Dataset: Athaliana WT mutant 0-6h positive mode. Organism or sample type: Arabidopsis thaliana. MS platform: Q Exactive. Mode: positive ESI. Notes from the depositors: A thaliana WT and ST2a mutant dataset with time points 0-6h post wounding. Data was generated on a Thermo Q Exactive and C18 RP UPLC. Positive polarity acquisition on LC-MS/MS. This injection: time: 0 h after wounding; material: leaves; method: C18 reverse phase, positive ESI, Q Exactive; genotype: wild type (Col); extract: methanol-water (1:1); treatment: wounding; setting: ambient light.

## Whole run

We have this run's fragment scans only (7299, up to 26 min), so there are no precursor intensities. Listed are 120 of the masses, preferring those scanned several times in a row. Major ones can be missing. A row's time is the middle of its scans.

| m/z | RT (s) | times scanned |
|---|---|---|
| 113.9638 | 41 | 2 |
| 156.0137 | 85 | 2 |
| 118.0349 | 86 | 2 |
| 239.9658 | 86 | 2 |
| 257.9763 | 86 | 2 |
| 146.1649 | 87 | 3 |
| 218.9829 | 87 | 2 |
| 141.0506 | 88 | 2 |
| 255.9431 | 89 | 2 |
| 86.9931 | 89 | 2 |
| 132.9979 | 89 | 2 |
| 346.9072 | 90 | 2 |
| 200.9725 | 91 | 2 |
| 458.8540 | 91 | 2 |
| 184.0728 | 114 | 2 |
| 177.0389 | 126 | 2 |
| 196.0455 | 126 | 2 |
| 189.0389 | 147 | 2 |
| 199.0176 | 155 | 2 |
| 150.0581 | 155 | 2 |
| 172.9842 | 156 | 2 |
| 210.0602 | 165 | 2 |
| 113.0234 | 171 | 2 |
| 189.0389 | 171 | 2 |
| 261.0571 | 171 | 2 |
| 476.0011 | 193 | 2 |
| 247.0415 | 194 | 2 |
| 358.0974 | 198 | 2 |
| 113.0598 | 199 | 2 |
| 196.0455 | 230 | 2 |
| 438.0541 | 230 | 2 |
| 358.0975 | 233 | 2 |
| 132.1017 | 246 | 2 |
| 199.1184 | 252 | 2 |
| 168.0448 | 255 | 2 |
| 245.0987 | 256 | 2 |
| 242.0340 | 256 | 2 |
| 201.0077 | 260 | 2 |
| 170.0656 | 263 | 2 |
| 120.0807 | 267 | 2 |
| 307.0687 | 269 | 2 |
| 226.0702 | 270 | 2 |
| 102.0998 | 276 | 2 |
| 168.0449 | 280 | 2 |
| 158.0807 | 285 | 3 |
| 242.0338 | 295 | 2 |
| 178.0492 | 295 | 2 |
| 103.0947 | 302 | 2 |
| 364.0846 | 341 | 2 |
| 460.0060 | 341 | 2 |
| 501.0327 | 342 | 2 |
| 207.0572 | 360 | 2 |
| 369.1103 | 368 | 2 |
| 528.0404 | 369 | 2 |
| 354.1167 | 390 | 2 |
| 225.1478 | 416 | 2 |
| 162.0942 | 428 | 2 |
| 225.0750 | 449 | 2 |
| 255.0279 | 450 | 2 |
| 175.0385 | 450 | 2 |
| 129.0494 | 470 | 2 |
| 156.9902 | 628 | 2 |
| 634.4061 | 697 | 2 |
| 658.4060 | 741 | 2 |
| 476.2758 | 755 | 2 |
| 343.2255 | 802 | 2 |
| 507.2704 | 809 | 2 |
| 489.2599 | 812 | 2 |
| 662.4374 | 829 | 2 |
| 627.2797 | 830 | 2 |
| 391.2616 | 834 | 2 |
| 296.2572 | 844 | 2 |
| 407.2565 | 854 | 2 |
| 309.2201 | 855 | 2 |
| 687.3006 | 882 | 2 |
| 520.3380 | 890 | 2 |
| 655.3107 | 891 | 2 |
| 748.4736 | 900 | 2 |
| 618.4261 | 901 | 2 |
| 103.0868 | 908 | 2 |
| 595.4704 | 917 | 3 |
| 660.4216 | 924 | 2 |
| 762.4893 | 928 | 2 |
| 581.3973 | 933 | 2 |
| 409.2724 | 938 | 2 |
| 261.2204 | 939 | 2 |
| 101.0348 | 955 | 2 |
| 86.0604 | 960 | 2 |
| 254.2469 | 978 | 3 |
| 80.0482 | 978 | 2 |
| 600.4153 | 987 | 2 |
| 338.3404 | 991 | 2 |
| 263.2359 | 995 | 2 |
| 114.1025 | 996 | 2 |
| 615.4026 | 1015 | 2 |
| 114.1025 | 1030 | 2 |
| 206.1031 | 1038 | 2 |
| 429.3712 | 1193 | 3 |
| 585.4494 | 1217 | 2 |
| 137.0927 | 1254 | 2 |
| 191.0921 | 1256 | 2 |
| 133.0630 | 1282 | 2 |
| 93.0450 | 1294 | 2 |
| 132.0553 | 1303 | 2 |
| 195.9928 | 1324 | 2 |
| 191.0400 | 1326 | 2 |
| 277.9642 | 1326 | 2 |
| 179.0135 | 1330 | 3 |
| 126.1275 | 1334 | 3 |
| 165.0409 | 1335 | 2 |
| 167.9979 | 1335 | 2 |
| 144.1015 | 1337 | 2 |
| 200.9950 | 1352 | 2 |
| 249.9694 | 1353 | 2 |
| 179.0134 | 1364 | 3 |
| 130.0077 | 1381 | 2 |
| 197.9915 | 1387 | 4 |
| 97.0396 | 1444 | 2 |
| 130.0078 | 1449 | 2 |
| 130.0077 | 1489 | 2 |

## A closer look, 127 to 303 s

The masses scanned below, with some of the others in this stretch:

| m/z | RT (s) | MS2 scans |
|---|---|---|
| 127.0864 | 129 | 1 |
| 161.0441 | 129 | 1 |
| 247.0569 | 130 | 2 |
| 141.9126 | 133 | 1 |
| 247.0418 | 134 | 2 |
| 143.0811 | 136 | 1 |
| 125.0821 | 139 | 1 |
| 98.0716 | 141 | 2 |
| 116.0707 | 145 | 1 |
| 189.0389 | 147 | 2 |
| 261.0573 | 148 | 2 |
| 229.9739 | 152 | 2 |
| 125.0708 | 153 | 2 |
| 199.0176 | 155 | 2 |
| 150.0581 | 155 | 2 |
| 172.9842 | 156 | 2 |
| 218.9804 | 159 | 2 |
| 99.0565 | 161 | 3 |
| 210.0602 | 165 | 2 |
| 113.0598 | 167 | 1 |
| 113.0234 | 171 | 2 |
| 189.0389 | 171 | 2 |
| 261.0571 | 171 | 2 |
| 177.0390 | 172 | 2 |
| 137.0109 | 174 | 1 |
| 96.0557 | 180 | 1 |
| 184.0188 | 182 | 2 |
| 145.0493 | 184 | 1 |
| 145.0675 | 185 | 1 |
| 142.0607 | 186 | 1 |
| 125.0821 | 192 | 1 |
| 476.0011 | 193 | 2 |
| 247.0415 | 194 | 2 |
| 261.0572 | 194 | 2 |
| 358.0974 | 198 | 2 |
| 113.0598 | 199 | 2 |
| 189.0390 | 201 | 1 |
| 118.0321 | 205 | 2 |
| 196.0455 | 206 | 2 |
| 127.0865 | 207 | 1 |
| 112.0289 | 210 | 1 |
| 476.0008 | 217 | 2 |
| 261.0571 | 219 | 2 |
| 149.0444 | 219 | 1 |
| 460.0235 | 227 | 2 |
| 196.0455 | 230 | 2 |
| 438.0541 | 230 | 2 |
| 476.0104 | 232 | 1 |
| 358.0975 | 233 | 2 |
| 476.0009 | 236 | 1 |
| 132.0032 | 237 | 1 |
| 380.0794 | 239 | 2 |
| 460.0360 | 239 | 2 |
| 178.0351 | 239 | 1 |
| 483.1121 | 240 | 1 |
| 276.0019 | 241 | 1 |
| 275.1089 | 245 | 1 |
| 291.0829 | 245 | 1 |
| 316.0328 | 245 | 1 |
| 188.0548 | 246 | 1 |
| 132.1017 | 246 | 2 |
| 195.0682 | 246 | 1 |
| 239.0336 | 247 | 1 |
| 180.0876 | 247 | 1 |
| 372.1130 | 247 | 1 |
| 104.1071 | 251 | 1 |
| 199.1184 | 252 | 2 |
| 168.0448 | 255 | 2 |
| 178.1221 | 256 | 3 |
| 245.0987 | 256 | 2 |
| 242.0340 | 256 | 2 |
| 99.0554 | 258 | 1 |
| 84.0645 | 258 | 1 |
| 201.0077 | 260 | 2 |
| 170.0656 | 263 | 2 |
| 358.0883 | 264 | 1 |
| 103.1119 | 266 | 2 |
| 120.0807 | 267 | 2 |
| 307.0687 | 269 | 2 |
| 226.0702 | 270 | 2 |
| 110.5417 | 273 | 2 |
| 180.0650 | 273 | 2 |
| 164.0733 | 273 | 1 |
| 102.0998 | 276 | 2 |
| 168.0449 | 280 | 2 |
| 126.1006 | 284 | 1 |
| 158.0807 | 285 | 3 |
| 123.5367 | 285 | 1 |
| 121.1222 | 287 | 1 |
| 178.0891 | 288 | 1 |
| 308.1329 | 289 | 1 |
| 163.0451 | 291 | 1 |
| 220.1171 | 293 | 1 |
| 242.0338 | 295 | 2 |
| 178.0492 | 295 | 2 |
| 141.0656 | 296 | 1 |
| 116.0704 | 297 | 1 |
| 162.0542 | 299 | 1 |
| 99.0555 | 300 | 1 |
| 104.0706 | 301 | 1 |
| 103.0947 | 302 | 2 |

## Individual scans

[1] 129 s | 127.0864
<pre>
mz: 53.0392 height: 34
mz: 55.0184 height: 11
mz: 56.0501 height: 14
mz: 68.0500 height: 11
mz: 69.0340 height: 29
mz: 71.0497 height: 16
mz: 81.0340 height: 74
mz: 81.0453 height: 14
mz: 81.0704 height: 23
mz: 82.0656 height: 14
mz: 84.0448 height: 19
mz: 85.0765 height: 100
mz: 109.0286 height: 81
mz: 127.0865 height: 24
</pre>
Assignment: Likely formula C6H10N2O ([M+H]+, ion C6H11N2O+).
Annotated peaks: 53.0392 C4H5+; 55.0184 C3H3O+; 56.0501 C3H6N+; 68.0500 C4H6N+; 69.0340 C4H5O+; 71.0497 C4H7O+; 81.0340 C5H5O+; 81.0453 C4H5N2+; 82.0656 C5H8N+; 84.0448 C4H6NO+; 85.0765 C4H9N2+; 127.0865 C6H11N2O+ precursor

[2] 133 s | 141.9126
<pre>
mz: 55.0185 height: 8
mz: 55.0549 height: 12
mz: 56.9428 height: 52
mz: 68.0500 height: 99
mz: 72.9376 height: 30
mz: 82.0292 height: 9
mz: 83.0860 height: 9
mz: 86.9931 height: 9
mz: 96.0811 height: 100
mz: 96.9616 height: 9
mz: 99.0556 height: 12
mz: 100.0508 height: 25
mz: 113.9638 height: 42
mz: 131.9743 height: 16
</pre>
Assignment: Reads as inorganic or metal-containing ion.

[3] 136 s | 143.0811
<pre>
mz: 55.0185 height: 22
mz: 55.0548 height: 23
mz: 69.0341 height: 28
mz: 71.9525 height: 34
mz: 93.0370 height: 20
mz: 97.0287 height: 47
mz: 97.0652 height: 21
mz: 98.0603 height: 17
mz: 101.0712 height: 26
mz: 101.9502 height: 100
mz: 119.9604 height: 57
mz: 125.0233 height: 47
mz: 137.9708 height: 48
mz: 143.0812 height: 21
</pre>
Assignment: Likely formula C6H10N2O2 ([M+H]+, ion C6H11N2O2+).

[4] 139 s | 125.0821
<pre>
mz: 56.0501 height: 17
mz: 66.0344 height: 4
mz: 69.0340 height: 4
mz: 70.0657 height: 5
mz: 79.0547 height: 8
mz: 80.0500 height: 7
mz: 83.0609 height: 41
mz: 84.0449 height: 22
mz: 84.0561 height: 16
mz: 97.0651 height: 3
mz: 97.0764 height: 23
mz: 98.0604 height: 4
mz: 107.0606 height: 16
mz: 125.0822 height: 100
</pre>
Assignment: Composition C5H9N4+; not identified further.

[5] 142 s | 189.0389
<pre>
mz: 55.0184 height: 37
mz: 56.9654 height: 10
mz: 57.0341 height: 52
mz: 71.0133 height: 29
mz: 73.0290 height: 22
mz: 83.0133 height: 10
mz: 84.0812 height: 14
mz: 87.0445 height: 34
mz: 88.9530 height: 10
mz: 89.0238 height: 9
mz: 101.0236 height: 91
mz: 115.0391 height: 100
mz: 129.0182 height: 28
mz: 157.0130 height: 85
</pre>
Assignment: Best formula C7H8O6 as [M+H]+; not identified further.
Annotated peaks: 55.0184 C3H3O+; 57.0341 C3H5O+; 71.0133 C3H3O2+; 73.0290 C3H5O2+; 83.0133 C4H3O2+; 87.0445 C4H7O2+; 89.0238 C3H5O3+; 101.0236 C4H5O3+; 115.0391 C5H7O3+; 129.0182 C5H5O4+; 157.0130 C6H5O5+

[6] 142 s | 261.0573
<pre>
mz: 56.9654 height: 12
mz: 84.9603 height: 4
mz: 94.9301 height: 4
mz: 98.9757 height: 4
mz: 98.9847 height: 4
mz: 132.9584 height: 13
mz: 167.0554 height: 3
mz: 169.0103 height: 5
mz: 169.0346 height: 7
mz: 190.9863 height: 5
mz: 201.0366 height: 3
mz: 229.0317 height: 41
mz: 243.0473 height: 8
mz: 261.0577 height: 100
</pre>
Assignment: Likely formula C8H14O8 ([M+Na]+, ion C8H14NaO8+).
Chance of each structure for C8H14O8 [M+Na]+: COC1(C(=O)O)OC(CO)C(O)C(O)C1O: 0.08; mucic acid dimethyl ester, COC(=O)C(O)C(O)C(O)C(O)C(=O)OC: 0.05; something else: 0.87
Annotated peaks: 167.0554 C5H11O6+; 169.0103 C5H6NaO5+; 169.0346 C4H9O7+; 201.0366 C6H10NaO6+; 229.0317 C7H10NaO7+; 243.0473 C8H12NaO7+; 261.0577 C8H14NaO8+ precursor

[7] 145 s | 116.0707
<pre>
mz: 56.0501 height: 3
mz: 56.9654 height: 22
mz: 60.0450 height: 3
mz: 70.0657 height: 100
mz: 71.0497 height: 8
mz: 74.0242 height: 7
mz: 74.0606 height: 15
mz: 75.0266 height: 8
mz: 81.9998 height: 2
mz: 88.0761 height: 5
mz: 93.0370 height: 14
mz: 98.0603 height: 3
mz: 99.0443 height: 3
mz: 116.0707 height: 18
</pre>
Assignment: Likely formula C5H9NO2 ([M+H]+, ion C5H10NO2+).
Chance of each structure for C5H9NO2 [M+H]+: Allylglycine, C=CCC(N)C(=O)O: 0.11; Proline, O=C(O)C1CCCN1: 0.08; 3-amino-5-methyloxolan-2-one, CC1CC(N)C(=O)O1: 0.04; something else: 0.77
Annotated peaks: 70.0657 C4H8N+; 71.0497 C4H7O+; 74.0242 C2H4NO2+; 74.0606 C3H8NO+; 88.0761 C4H10NO+; 116.0707 C5H10NO2+ precursor

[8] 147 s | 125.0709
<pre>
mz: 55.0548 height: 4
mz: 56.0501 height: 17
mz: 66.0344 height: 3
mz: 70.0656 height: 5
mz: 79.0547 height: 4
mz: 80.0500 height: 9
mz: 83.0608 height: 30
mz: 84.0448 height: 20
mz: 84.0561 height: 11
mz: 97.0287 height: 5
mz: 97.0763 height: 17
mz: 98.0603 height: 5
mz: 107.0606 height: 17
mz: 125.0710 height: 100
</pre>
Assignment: Composition C6H9N2O+; not identified further.
Annotated peaks: 55.0548 C4H7+; 56.0501 C3H6N+; 66.0344 C4H4N+; 70.0656 C4H8N+; 80.0500 C5H6N+; 83.0608 C4H7N2+; 84.0448 C4H6NO+; 97.0763 C5H9N2+; 98.0603 C5H8NO+; 107.0606 C6H7N2+; 125.0710 C6H9N2O+ precursor

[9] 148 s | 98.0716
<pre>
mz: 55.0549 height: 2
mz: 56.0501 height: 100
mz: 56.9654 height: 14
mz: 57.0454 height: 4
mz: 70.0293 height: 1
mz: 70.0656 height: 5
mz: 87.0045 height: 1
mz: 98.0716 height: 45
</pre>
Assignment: Likely formula C4H7N3 ([M+H]+, ion C4H8N3+).
Annotated peaks: 56.0501 C3H6N+; 57.0454 C2H5N2+; 98.0716 C4H8N3+ precursor

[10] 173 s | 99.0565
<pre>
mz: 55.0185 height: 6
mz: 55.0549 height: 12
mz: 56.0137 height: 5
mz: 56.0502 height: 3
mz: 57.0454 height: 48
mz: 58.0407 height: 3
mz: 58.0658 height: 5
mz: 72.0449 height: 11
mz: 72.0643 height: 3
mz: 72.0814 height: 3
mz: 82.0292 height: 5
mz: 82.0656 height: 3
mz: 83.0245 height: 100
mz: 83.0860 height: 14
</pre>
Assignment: Precursor loses HCN to 72.0449, C2H2O to 57.0454. Small ions: 83.0245 C3H3N2O+, 72.0449 C3H6NO+, 57.0454 C2H5N2+, 56.0137 C2H2NO+, 55.0549 C4H7+, 55.0185 C3H3O+. No confident formula. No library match.

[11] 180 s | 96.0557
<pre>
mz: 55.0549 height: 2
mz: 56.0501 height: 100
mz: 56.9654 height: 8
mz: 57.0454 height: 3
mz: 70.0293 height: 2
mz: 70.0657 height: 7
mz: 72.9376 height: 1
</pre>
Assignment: Formula candidates: C4H6N3+ 0.16. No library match.

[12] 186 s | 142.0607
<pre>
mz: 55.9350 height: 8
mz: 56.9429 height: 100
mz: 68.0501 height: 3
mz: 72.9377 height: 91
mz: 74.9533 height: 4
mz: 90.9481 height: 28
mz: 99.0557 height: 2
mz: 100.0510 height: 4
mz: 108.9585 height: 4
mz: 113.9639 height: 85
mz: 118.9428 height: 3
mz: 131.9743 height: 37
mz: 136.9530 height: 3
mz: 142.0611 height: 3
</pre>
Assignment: Reads as inorganic or metal-containing ion.

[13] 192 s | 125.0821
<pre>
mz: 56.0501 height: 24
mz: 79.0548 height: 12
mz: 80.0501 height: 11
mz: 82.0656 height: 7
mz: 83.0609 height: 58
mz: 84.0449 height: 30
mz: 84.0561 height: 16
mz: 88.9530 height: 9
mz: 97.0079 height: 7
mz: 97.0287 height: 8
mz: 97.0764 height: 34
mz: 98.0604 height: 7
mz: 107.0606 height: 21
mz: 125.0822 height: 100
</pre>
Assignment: Likely formula C5H8N4 ([M+H]+, ion C5H9N4+).

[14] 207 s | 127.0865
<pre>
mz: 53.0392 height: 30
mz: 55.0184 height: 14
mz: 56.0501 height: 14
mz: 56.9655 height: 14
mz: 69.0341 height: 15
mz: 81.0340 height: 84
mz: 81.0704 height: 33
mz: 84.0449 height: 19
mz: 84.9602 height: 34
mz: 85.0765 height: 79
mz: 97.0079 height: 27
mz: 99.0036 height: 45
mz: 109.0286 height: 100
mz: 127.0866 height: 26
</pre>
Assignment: Likely formula C6H10N2O ([M+H]+, ion C6H11N2O+).

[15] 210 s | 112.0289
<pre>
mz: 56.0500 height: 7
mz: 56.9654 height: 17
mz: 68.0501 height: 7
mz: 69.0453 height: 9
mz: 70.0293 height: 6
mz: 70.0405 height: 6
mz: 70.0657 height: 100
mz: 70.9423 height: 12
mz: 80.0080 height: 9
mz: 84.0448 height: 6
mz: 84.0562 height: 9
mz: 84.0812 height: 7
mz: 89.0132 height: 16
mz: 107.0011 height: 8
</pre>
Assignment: Small ions: 70.0293 C3H4NO+. No confident formula. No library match.

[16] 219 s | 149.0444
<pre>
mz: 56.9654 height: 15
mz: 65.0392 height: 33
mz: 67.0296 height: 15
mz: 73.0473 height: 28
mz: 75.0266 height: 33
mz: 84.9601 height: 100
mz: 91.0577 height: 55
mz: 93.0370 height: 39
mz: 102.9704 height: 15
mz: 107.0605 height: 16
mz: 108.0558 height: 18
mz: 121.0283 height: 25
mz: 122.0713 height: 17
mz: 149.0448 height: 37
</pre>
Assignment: Small ions: 67.0296 C3H3N2+, 65.0392 C5H5+. No confident formula. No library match.

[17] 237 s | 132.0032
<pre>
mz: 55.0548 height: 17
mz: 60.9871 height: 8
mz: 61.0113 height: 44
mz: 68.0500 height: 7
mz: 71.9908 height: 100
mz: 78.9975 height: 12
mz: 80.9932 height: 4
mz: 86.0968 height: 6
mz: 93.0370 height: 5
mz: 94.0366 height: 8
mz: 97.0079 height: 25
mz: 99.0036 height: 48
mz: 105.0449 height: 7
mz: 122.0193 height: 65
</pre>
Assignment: No confident formula. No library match.

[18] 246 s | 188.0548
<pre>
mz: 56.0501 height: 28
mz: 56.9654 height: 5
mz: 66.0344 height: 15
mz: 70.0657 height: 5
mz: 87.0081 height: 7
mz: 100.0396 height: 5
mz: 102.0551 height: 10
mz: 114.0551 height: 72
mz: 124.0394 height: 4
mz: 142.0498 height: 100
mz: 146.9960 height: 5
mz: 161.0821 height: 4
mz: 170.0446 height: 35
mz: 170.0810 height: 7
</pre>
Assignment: Composition C7H10NO5+; not identified further.
Annotated peaks: 56.0501 C3H6N+; 66.0344 C4H4N+; 70.0657 C4H8N+; 87.0081 C3H3O3+; 100.0396 C4H6NO2+; 102.0551 C4H8NO2+; 114.0551 C5H8NO2+; 142.0498 C6H8NO3+; 170.0446 C7H8NO4+

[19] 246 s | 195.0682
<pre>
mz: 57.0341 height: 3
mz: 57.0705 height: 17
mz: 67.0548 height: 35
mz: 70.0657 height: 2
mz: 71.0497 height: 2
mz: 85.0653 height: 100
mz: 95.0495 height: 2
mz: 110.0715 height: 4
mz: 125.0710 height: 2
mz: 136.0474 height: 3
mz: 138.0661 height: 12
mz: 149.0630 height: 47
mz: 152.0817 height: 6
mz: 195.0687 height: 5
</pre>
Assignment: Likely formula C7H14O4S ([M+H]+, ion C7H15O4S+). Class: Hydroxy acids and derivatives.
Chance of each structure for C7H14O4S [M+H]+: CS(=O)CCCCC(O)C(=O)O (in silico): 0.17; something else: 0.83
Annotated peaks: 57.0705 C4H9+; 67.0548 C5H7+; 85.0653 C5H9O+; 149.0630 C6H13O2S+; 195.0687 C7H15O4S+ precursor

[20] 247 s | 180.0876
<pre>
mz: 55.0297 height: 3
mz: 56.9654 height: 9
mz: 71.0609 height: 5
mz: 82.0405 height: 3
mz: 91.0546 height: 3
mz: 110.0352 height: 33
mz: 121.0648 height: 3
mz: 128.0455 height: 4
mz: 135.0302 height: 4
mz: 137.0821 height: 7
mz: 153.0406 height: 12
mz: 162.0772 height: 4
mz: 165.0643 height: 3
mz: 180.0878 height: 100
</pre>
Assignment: Likely formula C7H9N5O ([M+H]+, ion C7H10N5O+).
Chance of each structure for C7H9N5O [M+H]+: CN(C)c1nc2nc[nH]c2c(=O)[nH]1: 0.50; something else: 0.50
Annotated peaks: 55.0297 C2H3N2+; 71.0609 C3H7N2+; 82.0405 C3H4N3+; 110.0352 C4H4N3O+; 135.0302 C5H3N4O+; 137.0821 C6H9N4+; 162.0772 C7H8N5+; 180.0878 C7H10N5O+ precursor

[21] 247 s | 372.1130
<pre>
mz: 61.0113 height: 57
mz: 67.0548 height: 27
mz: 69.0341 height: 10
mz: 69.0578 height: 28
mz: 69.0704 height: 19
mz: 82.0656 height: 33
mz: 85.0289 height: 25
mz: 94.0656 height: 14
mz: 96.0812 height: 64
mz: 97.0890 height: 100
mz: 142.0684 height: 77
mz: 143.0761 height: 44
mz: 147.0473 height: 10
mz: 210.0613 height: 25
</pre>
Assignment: Likely formula C13H25NO7S2 ([M+H]+, ion C13H26NO7S2+). Class: Organooxygen compounds.
Annotated peaks: 61.0113 C2H5S+; 67.0548 C5H7+; 69.0341 C4H5O+; 69.0704 C5H9+; 82.0656 C5H8N+; 85.0289 C4H5O2+; 94.0656 C6H8N+; 96.0812 C6H10N+; 142.0684 C7H12NS+; 147.0473 C6H11O2S+

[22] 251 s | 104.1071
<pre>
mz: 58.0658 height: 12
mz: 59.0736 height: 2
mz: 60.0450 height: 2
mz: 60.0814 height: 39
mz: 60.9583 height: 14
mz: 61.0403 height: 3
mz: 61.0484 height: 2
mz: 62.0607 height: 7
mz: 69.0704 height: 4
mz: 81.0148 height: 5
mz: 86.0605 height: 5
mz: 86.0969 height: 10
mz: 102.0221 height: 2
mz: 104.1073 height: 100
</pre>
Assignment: Composition C5H14NO+; not identified further.
Annotated peaks: 58.0658 C3H8N+; 60.0450 C2H6NO+; 60.0814 C3H10N+; 62.0607 C2H8NO+; 69.0704 C5H9+; 86.0969 C5H12N+; 104.1073 C5H14NO+ precursor

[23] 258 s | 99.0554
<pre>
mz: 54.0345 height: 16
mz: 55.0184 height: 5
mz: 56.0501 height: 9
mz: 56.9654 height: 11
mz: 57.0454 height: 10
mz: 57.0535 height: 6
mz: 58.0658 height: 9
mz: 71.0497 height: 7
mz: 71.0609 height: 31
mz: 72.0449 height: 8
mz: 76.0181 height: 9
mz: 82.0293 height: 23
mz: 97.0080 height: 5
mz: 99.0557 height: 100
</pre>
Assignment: Composition C4H7N2O+; not identified further.
Annotated peaks: 54.0345 C3H4N+; 55.0184 C3H3O+; 56.0501 C3H6N+; 57.0454 C2H5N2+; 71.0609 C3H7N2+; 72.0449 C3H6NO+; 82.0293 C4H4NO+; 99.0557 C4H7N2O+ precursor

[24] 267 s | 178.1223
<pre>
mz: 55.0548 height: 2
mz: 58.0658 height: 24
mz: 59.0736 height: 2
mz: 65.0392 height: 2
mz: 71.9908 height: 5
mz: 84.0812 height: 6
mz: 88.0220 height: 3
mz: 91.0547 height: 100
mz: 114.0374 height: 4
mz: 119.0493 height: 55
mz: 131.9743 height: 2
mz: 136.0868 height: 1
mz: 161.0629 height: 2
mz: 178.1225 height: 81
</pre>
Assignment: Composition C11H16NO+; not identified further.
Chance of each structure for C11H16NO [M]+: trimethyl-(2-oxo-1-phenylethyl)azanium, C[N+](C)(C)C(C=O)c1ccccc1: 0.09; (4-formylphenyl)methyl-trimethylazanium, C[N+](C)(C)Cc1ccc(C=O)cc1: 0.09; trimethyl(phenacyl)azanium, C[N+](C)(C)CC(=O)c1ccccc1: 0.07; something else: 0.75
Annotated peaks: 58.0658 C3H8N+; 84.0812 C5H10N+; 91.0547 C7H7+; 119.0493 C8H7O+; 178.1225 C11H16NO+ precursor

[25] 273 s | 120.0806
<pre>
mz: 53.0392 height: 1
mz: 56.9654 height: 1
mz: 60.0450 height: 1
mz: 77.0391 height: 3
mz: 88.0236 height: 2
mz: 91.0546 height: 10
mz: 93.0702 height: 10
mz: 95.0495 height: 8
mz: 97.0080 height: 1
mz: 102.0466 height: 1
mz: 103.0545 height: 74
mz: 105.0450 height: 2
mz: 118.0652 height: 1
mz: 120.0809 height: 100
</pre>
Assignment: Composition C8H10N+; not identified further.
Annotated peaks: 77.0391 C6H5+; 91.0546 C7H7+; 93.0702 C7H9+; 103.0545 C8H7+; 120.0809 C8H10N+ precursor

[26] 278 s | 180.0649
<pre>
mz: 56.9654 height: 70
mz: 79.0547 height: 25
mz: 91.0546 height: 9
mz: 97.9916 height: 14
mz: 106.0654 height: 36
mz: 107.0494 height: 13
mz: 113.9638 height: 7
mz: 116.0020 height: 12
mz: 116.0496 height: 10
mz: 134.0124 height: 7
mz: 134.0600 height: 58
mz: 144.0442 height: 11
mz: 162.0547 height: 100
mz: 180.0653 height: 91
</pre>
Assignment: Composition C9H10NO3+; not identified further. Possibly formed in the source.
Annotated peaks: 79.0547 C6H7+; 91.0546 C7H7+; 106.0654 C7H8N+; 107.0494 C7H7O+; 116.0496 C8H6N+; 134.0600 C8H8NO+; 144.0442 C9H6NO+; 162.0547 C9H8NO2+; 180.0653 C9H10NO3+ precursor

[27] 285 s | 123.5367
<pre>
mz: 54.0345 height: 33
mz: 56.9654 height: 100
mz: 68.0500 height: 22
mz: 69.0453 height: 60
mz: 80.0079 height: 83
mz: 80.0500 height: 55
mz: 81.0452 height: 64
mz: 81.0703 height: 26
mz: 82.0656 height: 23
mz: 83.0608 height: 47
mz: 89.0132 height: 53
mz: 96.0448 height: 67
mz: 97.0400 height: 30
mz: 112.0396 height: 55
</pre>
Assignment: No confident formula. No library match.

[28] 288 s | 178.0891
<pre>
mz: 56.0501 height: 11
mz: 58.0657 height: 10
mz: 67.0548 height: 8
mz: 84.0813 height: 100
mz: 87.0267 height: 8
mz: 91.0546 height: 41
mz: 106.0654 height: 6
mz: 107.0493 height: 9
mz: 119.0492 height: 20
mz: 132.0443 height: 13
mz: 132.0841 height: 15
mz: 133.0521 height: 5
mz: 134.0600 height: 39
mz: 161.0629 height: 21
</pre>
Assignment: Likely formula C7H15NO2S ([M+H]+, ion C7H16NO2S+).
Chance of each structure for C7H15NO2S [M+H]+: Dihomomethionine, CSCCCCC(N)C(=O)O: 0.20; something else: 0.80
Annotated peaks: 56.0501 C3H6N+; 58.0657 C3H8N+; 67.0548 C5H7+; 84.0813 C5H10N+; 87.0267 C4H7S+; 91.0546 C7H7+; 106.0654 C7H8N+; 132.0841 C6H14NS+; 161.0629 C7H13O2S+

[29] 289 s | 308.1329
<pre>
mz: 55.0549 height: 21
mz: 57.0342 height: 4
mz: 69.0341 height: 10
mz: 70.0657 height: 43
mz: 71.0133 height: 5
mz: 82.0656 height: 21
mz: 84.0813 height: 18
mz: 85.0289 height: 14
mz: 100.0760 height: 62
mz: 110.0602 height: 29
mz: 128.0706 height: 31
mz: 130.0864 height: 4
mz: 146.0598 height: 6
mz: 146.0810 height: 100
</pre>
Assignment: Composition C12H22NO8+; not identified further.
Annotated peaks: 55.0549 C4H7+; 69.0341 C4H5O+; 70.0657 C4H8N+; 71.0133 C3H3O2+; 82.0656 C5H8N+; 84.0813 C5H10N+; 85.0289 C4H5O2+; 100.0760 C5H10NO+; 110.0602 C6H8NO+; 128.0706 C6H10NO2+; 146.0598 C9H8NO+; 146.0810 C6H12NO3+

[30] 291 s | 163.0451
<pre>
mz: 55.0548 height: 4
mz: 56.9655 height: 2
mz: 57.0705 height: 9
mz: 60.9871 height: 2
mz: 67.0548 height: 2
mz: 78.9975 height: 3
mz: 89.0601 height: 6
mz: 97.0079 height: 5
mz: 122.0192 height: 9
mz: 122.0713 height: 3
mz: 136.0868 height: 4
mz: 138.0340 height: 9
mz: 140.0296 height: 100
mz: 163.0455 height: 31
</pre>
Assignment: No confident formula. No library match.

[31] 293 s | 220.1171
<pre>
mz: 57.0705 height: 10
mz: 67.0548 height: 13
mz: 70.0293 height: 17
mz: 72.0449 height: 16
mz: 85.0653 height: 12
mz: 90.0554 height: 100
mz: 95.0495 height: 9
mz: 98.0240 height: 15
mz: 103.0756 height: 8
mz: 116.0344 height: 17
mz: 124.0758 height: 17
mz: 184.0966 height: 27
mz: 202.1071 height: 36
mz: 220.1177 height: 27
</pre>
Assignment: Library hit: pantothenic acid; C9H17NO5; [M+H]+; CC(C)(CO)C(O)C(=O)NCCC(=O)O.
Annotated peaks: 57.0705 C4H9+; 67.0548 C5H7+; 70.0293 C3H4NO+; 72.0449 C3H6NO+; 85.0653 C5H9O+; 90.0554 C3H8NO2+; 95.0495 C6H7O+; 98.0240 C4H4NO2+; 103.0756 C5H11O2+ (*C(O)C(C)(C)CO); 116.0344 C4H6NO3+ (*C(=O)NCCC(=O)O); 124.0758 C7H10NO+; 184.0966 C9H14NO3+; 202.1071 C9H16NO4+; 220.1177 C9H18NO5+ precursor

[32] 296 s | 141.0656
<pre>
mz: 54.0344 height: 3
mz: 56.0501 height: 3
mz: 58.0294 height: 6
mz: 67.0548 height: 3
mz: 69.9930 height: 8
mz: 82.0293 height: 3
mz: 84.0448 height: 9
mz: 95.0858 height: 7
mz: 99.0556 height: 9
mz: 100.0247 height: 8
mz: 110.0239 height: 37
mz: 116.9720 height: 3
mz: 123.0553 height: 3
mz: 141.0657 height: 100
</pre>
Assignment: Likely formula C6H8N2O2 ([M+H]+, ion C6H9N2O2+).
Annotated peaks: 54.0344 C3H4N+; 56.0501 C3H6N+; 58.0294 C2H4NO+; 67.0548 C5H7+; 69.9930 C2NO2+; 82.0293 C4H4NO+; 84.0448 C4H6NO+; 99.0556 C4H7N2O+; 110.0239 C5H4NO2+; 123.0553 C6H7N2O+; 141.0657 C6H9N2O2+ precursor

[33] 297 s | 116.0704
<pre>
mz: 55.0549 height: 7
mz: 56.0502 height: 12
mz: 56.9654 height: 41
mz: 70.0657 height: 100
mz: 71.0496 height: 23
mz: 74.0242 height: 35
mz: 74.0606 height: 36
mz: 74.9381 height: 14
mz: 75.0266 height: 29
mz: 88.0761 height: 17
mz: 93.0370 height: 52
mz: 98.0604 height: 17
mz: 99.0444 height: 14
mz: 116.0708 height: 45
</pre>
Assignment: Composition C5H10NO2+; not identified further. Possibly formed in the source.
Annotated peaks: 55.0549 C4H7+; 56.0502 C3H6N+; 70.0657 C4H8N+; 71.0496 C4H7O+; 74.0242 C2H4NO2+; 74.0606 C3H8NO+; 88.0761 C4H10NO+; 98.0604 C5H8NO+; 99.0444 C5H7O2+; 116.0708 C5H10NO2+ precursor

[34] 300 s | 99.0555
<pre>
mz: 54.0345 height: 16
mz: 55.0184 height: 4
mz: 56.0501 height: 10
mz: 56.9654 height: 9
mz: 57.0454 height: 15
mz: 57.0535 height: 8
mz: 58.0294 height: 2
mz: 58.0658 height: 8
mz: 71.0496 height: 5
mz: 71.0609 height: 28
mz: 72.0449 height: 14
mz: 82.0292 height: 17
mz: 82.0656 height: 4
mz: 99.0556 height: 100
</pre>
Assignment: Composition C4H7N2O+; not identified further.
Annotated peaks: 54.0345 C3H4N+; 55.0184 C3H3O+; 56.0501 C3H6N+; 57.0454 C2H5N2+; 58.0294 C2H4NO+; 71.0609 C3H7N2+; 72.0449 C3H6NO+; 82.0292 C4H4NO+; 99.0556 C4H7N2O+ precursor

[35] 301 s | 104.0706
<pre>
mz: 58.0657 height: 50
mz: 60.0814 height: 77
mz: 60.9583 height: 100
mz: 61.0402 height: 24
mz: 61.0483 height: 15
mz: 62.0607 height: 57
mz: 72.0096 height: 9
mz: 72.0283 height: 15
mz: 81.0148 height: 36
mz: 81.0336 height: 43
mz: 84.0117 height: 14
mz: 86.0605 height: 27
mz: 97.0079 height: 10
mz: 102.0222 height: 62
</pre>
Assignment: Composition C4H10NO2+; not identified further.

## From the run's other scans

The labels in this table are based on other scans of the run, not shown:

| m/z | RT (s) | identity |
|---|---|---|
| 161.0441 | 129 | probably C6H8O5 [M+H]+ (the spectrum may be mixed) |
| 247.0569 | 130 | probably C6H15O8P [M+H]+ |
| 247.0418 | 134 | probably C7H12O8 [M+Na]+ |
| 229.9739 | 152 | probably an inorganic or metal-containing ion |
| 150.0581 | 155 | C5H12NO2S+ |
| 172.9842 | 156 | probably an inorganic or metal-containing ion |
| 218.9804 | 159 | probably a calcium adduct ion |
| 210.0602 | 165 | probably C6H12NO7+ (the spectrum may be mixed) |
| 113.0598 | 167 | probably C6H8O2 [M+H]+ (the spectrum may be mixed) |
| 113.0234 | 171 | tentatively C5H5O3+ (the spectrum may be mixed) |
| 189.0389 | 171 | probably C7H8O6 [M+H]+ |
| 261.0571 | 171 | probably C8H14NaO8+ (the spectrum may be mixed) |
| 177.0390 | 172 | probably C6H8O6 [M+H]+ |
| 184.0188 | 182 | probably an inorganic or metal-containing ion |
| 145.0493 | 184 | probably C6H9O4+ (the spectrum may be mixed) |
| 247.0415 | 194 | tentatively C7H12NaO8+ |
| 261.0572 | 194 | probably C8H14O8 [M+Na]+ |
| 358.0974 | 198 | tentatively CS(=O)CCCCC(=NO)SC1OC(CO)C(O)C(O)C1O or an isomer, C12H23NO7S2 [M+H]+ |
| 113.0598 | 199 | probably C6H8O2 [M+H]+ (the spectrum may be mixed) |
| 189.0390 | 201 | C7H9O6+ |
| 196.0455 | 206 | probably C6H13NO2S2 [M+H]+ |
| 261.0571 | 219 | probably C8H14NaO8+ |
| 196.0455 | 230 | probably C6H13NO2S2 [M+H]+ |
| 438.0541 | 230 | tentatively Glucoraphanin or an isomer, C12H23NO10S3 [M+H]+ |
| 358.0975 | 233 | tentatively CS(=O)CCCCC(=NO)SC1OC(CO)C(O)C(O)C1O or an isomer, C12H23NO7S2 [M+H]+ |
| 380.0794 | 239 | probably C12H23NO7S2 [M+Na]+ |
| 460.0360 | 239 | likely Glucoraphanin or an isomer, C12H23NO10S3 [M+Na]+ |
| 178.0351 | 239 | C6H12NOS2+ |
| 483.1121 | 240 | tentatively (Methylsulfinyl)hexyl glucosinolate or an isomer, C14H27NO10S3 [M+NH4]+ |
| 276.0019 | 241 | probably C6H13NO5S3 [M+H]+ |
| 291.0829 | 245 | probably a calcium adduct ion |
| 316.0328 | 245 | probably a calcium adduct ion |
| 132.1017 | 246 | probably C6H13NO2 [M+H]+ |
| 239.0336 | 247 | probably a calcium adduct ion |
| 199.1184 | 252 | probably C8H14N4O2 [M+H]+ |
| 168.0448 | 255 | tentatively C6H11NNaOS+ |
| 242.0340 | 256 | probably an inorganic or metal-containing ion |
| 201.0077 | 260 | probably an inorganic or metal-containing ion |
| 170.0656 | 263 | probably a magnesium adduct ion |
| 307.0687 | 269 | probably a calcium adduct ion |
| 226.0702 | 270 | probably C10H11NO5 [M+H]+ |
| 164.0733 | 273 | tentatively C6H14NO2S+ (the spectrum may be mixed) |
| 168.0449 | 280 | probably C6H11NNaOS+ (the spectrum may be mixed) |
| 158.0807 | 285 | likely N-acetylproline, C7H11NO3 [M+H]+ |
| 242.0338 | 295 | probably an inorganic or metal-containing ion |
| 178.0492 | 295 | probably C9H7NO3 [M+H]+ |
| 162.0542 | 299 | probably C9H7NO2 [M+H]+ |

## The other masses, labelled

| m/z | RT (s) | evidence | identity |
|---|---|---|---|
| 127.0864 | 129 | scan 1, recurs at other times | probably C6H10N2O [M+H]+ (perhaps background, or a peak's tail) |
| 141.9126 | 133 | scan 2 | probably an inorganic or metal-containing ion |
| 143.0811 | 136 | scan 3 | probably C6H10N2O2 [M+H]+ |
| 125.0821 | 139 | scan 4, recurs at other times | probably C5H9N4+ (perhaps background, or a peak's tail) |
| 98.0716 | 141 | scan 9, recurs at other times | probably C4H7N3 [M+H]+ (perhaps background, or a peak's tail) |
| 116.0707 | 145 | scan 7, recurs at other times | probably C5H9NO2 [M+H]+ (perhaps background, or a peak's tail) |
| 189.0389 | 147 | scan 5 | probably C7H8O6 [M+H]+ |
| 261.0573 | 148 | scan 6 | probably C8H14O8 [M+Na]+ |
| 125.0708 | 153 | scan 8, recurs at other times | C6H9N2O+ (perhaps background, or a peak's tail) |
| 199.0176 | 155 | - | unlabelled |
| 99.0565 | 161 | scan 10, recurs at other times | unlabelled (perhaps background, or a peak's tail) |
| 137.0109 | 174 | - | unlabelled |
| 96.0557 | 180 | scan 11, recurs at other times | unlabelled (perhaps background, or a peak's tail) |
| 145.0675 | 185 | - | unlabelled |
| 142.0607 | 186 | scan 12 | probably an inorganic or metal-containing ion |
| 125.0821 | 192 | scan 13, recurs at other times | probably C5H8N4 [M+H]+ (perhaps background, or a peak's tail) |
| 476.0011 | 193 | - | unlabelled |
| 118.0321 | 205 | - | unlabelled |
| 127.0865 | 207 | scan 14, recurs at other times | probably C6H10N2O [M+H]+ (perhaps background, or a peak's tail) |
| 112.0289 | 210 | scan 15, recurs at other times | unlabelled (perhaps background, or a peak's tail) |
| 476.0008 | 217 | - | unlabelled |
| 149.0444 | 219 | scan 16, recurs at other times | unlabelled (perhaps background, or a peak's tail) |
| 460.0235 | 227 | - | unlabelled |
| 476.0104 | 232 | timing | probably [M+K]+ of the molecule that gives 438.0541 (tentatively Glucoraphanin or an isomer) |
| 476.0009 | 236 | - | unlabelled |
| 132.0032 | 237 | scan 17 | unlabelled |
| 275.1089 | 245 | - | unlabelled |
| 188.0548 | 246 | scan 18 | C7H10NO5+ |
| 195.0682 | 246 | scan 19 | probably C7H14O4S [M+H]+ |
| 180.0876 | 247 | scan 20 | probably C7H9N5O [M+H]+ |
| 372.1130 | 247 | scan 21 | probably C13H25NO7S2 [M+H]+ |
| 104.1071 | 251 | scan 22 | C5H14NO+ |
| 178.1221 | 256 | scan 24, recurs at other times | C11H16NO+ (perhaps background, or a peak's tail) |
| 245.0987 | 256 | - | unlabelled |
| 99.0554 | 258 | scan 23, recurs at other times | C4H7N2O+ (perhaps background, or a peak's tail) |
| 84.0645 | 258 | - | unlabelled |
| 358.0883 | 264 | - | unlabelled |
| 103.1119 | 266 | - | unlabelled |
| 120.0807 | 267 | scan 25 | C8H10N+ |
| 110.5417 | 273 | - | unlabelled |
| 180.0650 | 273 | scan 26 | C9H10NO3+ |
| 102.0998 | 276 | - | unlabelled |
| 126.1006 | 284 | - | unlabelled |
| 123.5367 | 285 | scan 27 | unlabelled |
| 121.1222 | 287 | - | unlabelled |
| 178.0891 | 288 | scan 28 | probably C7H15NO2S [M+H]+ |
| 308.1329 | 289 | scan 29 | C12H22NO8+ |
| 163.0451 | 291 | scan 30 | unlabelled |
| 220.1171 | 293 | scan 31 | putatively pantothenic acid, C9H17NO5 [M+H]+ |
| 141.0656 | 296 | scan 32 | probably C6H8N2O2 [M+H]+ |
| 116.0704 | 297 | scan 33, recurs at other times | C5H10NO2+ (perhaps background, or a peak's tail) |
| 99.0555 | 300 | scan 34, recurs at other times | C4H7N2O+ (perhaps background, or a peak's tail) |
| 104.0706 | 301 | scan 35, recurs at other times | probably C4H10NO2+ (perhaps background, or a peak's tail) |
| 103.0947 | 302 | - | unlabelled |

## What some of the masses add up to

- At 230 s, 2 masses probably come from one molecule, tentatively Glucoraphanin or an isomer (C12H23NO10S3): 438.0541 [M+H]+ and 476.0104 [M+K]+.